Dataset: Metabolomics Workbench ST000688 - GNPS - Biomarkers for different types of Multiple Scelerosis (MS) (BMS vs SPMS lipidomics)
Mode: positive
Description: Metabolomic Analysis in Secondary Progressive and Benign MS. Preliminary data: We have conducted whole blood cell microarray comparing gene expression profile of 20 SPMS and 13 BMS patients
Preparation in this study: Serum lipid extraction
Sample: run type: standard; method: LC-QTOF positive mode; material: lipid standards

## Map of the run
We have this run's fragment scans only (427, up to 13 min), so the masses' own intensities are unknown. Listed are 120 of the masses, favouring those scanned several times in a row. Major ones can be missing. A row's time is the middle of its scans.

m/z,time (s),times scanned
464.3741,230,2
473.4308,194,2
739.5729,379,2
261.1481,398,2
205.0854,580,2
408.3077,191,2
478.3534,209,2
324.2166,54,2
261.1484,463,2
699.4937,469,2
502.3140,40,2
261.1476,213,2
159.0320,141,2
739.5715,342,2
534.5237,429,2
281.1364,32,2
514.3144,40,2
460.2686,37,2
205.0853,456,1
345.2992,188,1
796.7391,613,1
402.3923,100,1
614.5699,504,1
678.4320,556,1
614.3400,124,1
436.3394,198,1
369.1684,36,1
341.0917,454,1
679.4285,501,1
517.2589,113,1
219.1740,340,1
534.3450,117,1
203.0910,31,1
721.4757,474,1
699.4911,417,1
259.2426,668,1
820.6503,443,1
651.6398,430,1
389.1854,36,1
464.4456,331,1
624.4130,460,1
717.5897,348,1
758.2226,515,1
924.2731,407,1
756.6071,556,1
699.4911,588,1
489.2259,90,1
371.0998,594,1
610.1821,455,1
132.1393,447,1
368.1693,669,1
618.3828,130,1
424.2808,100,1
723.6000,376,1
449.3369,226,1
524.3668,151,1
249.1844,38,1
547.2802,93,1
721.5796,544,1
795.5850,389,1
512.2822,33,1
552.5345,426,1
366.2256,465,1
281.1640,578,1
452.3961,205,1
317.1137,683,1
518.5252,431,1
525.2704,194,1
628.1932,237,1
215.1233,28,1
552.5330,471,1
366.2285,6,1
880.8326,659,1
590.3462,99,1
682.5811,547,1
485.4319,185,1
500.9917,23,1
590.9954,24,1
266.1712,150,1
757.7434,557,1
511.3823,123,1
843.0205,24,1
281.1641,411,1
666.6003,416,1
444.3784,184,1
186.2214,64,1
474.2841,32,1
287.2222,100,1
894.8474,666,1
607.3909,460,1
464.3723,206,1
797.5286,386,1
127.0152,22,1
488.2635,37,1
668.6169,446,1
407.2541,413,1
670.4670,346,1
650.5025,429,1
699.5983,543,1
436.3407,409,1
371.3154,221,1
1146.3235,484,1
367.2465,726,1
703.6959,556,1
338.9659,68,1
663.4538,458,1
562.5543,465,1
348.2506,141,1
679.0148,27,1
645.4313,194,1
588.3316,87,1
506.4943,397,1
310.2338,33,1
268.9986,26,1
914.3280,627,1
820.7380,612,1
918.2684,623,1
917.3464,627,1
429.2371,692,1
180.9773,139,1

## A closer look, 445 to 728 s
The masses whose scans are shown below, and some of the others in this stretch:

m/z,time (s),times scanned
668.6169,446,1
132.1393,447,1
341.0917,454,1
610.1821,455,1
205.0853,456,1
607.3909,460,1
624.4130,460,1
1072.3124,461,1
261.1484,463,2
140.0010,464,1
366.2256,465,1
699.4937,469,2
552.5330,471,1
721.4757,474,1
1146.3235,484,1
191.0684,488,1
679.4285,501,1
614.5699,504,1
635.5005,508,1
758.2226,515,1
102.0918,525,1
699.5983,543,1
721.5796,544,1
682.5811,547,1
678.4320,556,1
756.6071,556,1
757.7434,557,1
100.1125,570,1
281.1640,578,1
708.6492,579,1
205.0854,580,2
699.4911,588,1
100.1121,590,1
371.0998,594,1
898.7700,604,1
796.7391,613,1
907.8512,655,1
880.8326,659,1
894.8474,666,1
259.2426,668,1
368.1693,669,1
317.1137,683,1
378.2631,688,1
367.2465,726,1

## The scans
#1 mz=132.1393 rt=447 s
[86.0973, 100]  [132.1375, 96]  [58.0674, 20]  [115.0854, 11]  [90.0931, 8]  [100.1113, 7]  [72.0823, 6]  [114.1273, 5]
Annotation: Precursor loses C2H6O to 86.0973. Fragments with one fitting formula: 100.1113 C6H14N+.

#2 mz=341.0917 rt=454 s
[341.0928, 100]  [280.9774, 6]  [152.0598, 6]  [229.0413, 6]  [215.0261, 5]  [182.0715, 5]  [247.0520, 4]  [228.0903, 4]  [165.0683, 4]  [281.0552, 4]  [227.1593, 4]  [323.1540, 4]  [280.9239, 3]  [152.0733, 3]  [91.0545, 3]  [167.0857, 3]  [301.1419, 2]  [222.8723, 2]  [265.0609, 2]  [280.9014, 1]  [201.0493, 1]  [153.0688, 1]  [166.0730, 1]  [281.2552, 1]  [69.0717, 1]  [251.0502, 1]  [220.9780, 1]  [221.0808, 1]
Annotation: Best ion formula, uncertain: C19H18O4P+.

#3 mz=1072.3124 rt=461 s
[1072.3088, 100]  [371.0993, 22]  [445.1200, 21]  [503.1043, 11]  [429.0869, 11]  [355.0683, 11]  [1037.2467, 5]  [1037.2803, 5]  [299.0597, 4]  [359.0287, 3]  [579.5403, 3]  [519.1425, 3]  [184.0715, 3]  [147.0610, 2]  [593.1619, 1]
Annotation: Reads as siloxane background ion. Estimated probability 0.95.

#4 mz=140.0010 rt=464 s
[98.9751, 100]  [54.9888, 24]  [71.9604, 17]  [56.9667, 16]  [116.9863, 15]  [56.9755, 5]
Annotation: Reads as inorganic or metal-containing ion. Estimated probability 0.80.

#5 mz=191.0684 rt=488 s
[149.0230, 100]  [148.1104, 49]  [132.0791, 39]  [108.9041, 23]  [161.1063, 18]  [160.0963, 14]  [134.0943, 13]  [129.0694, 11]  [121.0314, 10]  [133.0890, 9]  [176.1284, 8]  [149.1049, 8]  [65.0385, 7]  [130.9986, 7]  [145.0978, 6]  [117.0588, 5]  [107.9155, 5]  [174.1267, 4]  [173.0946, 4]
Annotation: Fragments with one fitting formula: 129.0694 C10H9+, 65.0385 C5H5+.

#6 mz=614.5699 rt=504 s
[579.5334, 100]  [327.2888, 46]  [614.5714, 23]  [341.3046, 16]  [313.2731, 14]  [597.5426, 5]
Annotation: diacylglycerol; DG 34:0; C37H72O5; [M+NH4]+. Only the total of carbons and double bonds is known.
Annotated peaks: 313.2731 = C19H37O3+; 327.2888 = C20H39O3+; 341.3046 = C21H41O3+; 579.5334 = C37H71O4+ (loss of H2O + NH3); 597.5426 = C37H73O5+ (loss of NH3); 614.5714 = precursor

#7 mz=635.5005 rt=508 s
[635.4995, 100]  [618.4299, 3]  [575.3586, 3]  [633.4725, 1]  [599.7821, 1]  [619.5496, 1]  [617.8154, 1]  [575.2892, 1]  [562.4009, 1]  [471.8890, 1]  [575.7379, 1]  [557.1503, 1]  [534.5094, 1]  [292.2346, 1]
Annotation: Appears at about the same time as scan 6, and the two masses fit one molecule, C37H72O5, as [M+NH4]+ there and [M+K]+ here. The ion is then C37H72KO5+.

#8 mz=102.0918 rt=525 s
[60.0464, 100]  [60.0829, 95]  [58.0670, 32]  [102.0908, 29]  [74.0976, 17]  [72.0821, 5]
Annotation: Best ion formula, uncertain: C5H12NO+.

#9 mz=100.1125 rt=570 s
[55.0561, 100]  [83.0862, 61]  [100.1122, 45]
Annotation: Ion formula C6H14N+; adduct and structure open.

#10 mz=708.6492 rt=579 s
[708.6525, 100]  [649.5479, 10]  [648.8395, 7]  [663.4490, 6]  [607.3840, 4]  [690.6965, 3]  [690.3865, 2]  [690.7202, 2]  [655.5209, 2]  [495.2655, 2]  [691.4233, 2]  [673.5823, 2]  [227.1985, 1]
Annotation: Best ion formula, uncertain: C44H86NO5+. Another ion of the same compound would help confirm this.

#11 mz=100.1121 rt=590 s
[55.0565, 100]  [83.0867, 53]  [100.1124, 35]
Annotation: Ion formula C6H14N+; adduct and structure open. A better scan would help confirm this.

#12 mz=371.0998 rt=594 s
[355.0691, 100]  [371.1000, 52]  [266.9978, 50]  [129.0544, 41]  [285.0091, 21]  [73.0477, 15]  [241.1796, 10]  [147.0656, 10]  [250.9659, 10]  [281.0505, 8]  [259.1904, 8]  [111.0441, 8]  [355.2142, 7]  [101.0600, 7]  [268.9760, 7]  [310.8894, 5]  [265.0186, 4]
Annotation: Reads as siloxane background ion. Estimated probability 0.95.

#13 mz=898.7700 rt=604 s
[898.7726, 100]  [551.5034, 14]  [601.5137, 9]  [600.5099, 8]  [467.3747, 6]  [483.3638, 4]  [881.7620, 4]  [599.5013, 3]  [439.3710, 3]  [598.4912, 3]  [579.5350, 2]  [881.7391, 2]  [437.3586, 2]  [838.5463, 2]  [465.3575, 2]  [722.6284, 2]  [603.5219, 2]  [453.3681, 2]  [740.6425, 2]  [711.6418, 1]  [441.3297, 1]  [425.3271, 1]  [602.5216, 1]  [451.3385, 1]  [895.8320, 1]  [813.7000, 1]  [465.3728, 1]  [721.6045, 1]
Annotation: Best ion formula, uncertain: C57H102NO6+. The selected precursor is its M+2 isotope peak. Estimated probability 0.69.

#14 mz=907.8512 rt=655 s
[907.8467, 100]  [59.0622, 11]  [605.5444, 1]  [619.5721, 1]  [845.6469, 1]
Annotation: Best ion formula, uncertain: C57H112NO6+. The selected precursor is its M+1 isotope peak.

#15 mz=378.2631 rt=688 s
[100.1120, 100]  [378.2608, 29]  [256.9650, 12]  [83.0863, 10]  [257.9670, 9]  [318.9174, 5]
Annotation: Best ion formula, uncertain: C22H36NO4+. The call may need more than this one scan. Estimated probability 0.53.
Annotated peaks: 100.1120 = C6H14N+; 378.2608 = precursor

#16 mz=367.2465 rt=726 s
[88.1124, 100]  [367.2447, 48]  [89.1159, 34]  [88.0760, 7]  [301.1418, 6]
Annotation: Fragments with one fitting formula: 88.1124 C5H14N+, 88.0760 C4H10NO+.

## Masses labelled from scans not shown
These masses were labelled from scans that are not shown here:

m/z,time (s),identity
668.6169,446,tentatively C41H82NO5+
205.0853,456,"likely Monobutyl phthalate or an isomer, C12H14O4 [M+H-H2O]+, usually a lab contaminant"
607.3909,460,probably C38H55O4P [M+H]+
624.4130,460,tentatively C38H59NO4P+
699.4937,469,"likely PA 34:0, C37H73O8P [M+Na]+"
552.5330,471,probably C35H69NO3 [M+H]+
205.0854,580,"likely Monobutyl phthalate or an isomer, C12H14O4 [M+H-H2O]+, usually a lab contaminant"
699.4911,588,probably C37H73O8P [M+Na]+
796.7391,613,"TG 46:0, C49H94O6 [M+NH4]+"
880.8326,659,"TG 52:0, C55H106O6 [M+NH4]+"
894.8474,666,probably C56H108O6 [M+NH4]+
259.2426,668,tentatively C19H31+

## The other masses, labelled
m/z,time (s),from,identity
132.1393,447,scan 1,unlabelled
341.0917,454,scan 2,tentatively C19H18O4P+
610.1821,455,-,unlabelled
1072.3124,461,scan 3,probably a siloxane background ion
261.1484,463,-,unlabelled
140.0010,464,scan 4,probably an inorganic or metal-containing ion
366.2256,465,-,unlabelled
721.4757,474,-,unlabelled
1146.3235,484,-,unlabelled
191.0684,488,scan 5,unlabelled
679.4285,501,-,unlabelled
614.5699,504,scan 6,"DG 34:0, C37H72O5 [M+NH4]+"
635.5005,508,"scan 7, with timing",probably [M+K]+ of the molecule that gives 614.5699 (DG 34:0)
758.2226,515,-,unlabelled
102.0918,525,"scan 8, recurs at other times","tentatively C5H12NO+ (perhaps background, or a peak's tail)"
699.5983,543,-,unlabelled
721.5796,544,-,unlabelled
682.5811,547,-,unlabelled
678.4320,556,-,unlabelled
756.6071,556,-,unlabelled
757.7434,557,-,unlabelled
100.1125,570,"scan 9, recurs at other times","probably C6H14N+ (perhaps background, or a peak's tail)"
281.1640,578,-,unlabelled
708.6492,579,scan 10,tentatively C44H86NO5+
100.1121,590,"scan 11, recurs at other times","probably C6H14N+ (perhaps background, or a peak's tail)"
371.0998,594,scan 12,probably a siloxane background ion
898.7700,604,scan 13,perhaps an isotope peak of C57H102NO6+
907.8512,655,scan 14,perhaps an isotope peak of C57H112NO6+
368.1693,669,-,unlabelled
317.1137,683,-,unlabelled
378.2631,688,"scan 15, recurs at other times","tentatively C22H36NO4+ (perhaps background, or a peak's tail)"
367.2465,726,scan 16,unlabelled

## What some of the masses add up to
- At 504 s, 2 masses probably come from one molecule, DG 34:0 (C37H72O5): 614.5699 [M+NH4]+ and 635.5005 [M+K]+.